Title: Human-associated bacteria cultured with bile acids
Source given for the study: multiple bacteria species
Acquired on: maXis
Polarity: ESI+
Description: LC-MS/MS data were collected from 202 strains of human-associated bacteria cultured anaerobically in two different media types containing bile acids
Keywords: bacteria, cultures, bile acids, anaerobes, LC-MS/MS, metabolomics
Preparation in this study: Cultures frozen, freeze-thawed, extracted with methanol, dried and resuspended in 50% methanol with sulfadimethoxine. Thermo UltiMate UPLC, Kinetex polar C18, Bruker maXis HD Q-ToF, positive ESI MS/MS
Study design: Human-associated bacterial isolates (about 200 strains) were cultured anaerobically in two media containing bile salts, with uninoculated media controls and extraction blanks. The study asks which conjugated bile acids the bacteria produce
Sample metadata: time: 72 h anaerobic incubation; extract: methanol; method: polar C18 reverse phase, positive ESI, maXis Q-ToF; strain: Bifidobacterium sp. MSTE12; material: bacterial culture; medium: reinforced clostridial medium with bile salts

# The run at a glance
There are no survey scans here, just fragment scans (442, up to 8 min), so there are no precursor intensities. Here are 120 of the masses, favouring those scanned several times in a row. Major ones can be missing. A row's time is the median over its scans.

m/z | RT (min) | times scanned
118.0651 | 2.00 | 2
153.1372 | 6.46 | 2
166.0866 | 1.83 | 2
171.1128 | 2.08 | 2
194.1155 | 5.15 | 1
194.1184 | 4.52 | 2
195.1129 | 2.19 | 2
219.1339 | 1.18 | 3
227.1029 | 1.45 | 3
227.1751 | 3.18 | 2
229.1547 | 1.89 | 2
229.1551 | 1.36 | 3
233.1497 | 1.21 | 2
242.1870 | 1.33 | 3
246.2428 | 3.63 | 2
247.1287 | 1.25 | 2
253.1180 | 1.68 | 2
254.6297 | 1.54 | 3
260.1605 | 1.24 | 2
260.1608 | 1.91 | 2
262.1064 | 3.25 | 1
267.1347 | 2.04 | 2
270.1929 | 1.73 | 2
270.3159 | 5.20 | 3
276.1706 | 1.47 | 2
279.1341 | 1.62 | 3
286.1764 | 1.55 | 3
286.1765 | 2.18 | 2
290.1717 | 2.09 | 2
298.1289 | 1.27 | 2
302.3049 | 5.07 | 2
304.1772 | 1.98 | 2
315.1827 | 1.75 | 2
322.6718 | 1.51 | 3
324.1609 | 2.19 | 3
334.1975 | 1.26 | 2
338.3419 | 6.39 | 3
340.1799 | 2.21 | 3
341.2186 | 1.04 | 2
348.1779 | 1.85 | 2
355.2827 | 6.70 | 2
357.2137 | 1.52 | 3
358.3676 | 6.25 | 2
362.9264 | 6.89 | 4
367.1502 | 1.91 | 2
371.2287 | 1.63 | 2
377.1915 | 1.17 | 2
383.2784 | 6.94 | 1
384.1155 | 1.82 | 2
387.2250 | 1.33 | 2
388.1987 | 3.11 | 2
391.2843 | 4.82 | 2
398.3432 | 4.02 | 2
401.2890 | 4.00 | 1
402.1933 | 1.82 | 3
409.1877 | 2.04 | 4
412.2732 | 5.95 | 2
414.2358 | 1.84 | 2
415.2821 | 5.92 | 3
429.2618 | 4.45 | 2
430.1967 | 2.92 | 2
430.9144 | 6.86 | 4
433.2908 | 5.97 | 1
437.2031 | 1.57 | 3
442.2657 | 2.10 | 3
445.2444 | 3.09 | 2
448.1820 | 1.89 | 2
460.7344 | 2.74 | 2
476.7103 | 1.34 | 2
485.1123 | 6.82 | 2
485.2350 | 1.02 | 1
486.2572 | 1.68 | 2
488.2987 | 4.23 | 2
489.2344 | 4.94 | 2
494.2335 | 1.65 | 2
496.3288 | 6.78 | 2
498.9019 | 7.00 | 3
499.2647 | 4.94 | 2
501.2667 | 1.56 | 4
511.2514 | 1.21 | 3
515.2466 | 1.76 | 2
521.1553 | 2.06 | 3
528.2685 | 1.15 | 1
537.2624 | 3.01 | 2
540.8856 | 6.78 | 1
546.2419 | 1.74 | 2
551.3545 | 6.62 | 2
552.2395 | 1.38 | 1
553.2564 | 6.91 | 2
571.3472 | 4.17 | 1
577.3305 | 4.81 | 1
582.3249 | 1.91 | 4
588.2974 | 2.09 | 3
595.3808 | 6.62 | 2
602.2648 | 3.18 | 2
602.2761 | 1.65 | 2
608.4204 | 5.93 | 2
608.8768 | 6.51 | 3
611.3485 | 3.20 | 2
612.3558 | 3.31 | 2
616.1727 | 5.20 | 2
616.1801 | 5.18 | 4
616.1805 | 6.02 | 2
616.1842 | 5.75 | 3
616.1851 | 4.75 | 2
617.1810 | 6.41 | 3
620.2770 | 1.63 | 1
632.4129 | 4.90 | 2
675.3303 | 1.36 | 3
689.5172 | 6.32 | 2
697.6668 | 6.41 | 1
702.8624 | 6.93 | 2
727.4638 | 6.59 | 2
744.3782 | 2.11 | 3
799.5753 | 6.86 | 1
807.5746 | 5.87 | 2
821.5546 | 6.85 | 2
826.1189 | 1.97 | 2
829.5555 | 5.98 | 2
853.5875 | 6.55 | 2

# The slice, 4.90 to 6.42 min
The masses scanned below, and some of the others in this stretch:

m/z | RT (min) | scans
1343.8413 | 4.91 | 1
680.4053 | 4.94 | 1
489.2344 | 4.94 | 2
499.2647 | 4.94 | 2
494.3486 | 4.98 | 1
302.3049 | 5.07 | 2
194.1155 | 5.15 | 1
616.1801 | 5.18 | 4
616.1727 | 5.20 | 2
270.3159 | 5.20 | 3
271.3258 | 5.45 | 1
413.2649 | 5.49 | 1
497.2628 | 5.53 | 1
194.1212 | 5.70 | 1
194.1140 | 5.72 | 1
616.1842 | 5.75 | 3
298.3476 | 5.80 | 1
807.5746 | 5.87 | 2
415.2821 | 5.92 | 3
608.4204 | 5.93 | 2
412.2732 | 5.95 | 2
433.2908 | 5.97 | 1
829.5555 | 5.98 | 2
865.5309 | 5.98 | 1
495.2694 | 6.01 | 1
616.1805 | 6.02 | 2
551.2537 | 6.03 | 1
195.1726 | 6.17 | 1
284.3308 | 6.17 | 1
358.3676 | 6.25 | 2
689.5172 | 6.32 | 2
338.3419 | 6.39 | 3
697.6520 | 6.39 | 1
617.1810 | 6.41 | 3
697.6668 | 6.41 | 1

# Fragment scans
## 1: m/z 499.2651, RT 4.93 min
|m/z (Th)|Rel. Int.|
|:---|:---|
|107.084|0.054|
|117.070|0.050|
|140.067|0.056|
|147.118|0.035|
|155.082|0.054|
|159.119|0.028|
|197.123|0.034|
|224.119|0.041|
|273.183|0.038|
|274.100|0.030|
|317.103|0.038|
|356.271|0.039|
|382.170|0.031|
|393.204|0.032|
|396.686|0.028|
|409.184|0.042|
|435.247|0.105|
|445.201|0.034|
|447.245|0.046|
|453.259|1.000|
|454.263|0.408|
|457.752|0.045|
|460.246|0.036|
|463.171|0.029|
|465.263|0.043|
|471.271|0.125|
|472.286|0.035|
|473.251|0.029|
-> Best ion formula, uncertain: C27H40NaO7+. A better scan would help confirm this.
Assigned peaks:
- 117.070 = C9H9+
- 453.259 = C26H38NaO5+ (CH2O2 lost)
- 471.271 = C26H40NaO6+ (CO lost)

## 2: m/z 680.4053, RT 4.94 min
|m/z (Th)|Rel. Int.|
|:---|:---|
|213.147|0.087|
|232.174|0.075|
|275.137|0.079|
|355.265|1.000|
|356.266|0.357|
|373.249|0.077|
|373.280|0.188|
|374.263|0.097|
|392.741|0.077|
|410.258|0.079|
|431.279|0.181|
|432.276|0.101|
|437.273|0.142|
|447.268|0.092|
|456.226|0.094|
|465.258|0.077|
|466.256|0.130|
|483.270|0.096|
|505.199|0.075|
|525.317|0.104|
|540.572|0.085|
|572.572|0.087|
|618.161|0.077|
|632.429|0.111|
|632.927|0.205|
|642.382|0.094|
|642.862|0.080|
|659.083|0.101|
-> Best ion formula, uncertain: C36H58NO11+. A better scan would help confirm this.
Assigned peaks:
- 355.265 = C24H35O2+
- 431.279 = C26H39O5+
- 432.276 = C25H38NO5+
- 437.273 = C21H41O9+
- 466.256 = C25H38O8+•
- 642.382 = C33H56NO11+ (C3H2 lost)

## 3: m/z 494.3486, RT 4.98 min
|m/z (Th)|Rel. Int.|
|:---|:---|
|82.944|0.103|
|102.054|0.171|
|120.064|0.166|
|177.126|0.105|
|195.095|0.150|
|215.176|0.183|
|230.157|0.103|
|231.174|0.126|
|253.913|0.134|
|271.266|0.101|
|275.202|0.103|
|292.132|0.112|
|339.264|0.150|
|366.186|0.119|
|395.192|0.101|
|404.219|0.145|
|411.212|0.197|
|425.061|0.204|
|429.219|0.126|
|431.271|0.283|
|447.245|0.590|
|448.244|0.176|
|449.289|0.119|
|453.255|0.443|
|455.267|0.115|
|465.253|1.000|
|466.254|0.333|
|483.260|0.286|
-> Ion formula C28H48NO6+; adduct and structure open. A better scan would help confirm this. Much of the strong signal is not assigned to this ion.

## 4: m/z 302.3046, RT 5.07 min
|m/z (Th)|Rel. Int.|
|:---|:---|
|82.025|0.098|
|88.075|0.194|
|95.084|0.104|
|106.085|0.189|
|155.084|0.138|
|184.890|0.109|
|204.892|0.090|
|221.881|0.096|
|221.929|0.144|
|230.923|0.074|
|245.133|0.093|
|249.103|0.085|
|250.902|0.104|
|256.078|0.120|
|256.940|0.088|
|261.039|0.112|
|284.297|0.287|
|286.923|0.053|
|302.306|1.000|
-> Ion formula C18H40NO2+; adduct and structure open. A better scan would help confirm this.

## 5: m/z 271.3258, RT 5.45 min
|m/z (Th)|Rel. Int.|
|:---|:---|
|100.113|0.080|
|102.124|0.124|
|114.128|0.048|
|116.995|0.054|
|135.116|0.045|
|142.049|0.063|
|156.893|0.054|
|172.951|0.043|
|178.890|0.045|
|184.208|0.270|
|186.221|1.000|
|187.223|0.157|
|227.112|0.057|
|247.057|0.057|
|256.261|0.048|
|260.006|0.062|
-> Unknown.

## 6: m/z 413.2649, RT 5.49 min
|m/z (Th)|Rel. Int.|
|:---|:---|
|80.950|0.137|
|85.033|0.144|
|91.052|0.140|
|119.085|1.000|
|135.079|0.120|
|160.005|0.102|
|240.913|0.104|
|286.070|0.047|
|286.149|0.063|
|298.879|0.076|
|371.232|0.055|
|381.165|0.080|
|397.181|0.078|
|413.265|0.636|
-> [M+Na]+ of C24H38O4; a weak lead is 7alpha-hydroxy-3-oxo-5beta-cholan-24-oate, CC(CCC(=O)O)C1CCC2C3C(O)CC4CC(=O)CCC4(C)C3CCC12C or something close to it. A better scan would help confirm this.
Chance of each structure for C24H38O4 [M+Na]+:
- 19% 7alpha-hydroxy-3-oxo-5beta-cholan-24-oate, CC(CCC(=O)O)C1CCC2C3C(O)CC4CC(=O)CCC4(C)C3CCC12C
- 12% CC(CCC(=O)O)C1CCC2C3CC(=O)C4CC(O)CCC4(C)C3CCC12C
- 10% Apocholic acid, CC(CCC(=O)O)C1CCC2=C3CCC4CC(O)CCC4(C)C3CC(O)C21C
- 5% 3beta-Hydroxy-11-oxo-5beta-cholan-24-oic Acid, CC(CCC(=O)O)C1CCC2C3CCC4CC(O)CCC4(C)C3C(=O)CC12C
- 54% none of these
Assigned peaks:
- 119.085 = C9H11+
- 413.265 = C24H38NaO4+ (precursor)

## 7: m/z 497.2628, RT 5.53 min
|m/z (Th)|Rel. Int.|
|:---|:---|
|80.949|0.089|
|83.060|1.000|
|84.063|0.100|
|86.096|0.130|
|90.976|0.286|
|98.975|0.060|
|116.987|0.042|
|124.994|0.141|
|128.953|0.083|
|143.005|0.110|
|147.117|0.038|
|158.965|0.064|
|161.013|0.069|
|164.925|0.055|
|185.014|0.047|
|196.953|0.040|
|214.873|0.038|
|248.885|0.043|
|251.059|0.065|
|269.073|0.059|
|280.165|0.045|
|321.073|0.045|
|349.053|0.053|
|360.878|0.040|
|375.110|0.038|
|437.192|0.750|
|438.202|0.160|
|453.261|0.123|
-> Small ions: 86.096 C5H12N+, 83.060 C4H7N2+.

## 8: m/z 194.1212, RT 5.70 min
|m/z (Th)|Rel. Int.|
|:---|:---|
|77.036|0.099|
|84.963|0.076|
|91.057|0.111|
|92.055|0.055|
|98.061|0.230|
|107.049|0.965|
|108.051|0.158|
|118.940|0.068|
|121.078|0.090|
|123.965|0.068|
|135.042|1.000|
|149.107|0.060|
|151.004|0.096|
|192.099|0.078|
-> Unknown.

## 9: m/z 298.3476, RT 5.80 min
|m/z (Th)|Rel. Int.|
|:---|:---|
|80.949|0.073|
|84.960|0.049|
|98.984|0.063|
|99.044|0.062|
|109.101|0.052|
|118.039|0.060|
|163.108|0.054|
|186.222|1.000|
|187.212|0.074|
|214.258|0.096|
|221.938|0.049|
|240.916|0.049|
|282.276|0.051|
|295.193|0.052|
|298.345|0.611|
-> Best ion formula, uncertain: C20H44N+.
Assigned peaks:
- 186.222 = C12H28N+ (C8H16 lost)
- 298.345 = C20H44N+ (precursor)

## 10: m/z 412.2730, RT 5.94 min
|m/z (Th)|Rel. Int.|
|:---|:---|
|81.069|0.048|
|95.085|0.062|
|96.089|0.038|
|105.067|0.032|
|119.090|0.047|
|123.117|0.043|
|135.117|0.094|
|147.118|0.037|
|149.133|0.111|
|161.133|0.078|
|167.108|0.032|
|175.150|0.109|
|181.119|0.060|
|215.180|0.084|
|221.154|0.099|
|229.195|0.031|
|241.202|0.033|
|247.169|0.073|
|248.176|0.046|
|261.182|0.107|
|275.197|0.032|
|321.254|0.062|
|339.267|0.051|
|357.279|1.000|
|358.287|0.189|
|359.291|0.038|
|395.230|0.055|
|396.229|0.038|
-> Small ions: 161.133 C12H17+, 149.133 C11H17+, 135.117 C10H15+, 95.085 C7H11+.

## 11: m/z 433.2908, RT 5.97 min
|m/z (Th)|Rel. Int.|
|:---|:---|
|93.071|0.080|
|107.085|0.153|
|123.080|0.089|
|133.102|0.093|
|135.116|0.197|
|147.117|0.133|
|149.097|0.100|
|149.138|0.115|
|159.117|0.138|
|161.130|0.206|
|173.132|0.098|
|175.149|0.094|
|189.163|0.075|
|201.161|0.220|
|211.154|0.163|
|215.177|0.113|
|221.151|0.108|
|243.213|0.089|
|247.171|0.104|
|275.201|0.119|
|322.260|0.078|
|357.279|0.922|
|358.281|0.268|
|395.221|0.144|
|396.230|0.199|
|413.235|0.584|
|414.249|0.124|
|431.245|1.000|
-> Best ion formula, uncertain: C24H42NaO5+. This ion alone may not settle the call.

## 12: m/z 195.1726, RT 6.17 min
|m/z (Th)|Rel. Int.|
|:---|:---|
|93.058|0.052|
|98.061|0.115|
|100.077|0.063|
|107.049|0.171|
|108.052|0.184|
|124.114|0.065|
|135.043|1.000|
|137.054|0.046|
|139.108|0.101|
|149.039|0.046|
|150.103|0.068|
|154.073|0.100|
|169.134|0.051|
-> Unassigned.

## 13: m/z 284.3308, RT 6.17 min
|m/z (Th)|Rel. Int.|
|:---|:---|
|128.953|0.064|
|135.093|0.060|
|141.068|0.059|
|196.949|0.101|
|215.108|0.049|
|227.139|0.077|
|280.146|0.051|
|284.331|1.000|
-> Best ion formula, uncertain: C19H42N+.

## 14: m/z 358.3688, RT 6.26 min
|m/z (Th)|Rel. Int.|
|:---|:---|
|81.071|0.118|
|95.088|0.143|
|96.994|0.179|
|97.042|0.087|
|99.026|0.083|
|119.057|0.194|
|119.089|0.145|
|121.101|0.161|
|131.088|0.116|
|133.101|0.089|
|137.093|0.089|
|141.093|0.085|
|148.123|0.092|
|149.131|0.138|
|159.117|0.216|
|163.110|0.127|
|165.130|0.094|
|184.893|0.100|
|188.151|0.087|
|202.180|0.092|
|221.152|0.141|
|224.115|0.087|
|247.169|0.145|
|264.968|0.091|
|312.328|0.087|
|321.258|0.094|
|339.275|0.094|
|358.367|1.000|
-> Best ion formula, uncertain: C22H48NO2+.

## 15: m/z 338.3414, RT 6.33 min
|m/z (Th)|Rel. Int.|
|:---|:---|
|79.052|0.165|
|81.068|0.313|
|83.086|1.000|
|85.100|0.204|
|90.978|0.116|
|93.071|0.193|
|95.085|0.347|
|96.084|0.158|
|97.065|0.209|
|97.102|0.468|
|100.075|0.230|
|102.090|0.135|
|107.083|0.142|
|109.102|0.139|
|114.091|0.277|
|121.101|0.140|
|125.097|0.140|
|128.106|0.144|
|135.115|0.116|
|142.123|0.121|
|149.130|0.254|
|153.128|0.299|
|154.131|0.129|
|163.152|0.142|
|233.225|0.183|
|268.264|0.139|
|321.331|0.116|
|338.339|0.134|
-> C22H44NO+; most likely C22H43NO as [M+H]+. No structure assigned. Likely class: Fatty Acyls.
Assigned peaks:
- 83.086 = C6H11+
- 85.100 = C6H13+
- 93.071 = C7H9+
- 95.085 = C7H11+
- 97.065 = C6H9O+
- 97.102 = C7H13+
- 100.075 = C5H10NO+
- 102.090 = C5H12NO+
- 114.091 = C6H12NO+
- 121.101 = C9H13+
- 125.097 = C8H13O+
- 142.123 = C8H16NO+ (C14H28 lost)
- 153.128 = C10H17O+ (C12H27N lost)
- 268.264 = C17H34NO+ (C5H10 lost)
- 338.339 = C22H44NO+ (precursor)

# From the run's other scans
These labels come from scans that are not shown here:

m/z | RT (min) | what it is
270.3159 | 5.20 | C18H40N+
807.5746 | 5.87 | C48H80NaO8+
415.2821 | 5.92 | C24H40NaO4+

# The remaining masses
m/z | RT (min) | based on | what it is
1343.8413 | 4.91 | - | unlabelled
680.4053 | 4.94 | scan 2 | tentatively C36H58NO11+
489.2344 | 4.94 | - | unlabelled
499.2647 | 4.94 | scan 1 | tentatively C27H40NaO7+
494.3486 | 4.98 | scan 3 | probably C28H48NO6+ (the spectrum may be mixed)
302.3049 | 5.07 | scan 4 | probably C18H40NO2+
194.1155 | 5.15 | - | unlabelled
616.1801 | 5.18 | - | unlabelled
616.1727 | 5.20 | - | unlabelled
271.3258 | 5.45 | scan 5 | unlabelled
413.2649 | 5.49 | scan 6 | tentatively 7alpha-hydroxy-3-oxo-5beta-cholan-24-oate or an isomer, C24H38O4 [M+Na]+
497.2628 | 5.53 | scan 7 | unlabelled
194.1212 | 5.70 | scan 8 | unlabelled
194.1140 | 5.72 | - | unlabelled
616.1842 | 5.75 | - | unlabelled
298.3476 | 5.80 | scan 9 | tentatively C20H44N+
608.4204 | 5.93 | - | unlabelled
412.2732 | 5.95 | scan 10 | unlabelled
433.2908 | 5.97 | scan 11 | tentatively C24H42NaO5+
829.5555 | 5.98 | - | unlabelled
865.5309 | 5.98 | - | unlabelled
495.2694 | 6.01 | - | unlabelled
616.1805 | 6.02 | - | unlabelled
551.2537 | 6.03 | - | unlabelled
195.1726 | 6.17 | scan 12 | unlabelled
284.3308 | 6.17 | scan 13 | tentatively C19H42N+
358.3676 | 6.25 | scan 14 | tentatively C22H48NO2+
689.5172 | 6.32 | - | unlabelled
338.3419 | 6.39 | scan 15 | probably C22H43NO [M+H]+
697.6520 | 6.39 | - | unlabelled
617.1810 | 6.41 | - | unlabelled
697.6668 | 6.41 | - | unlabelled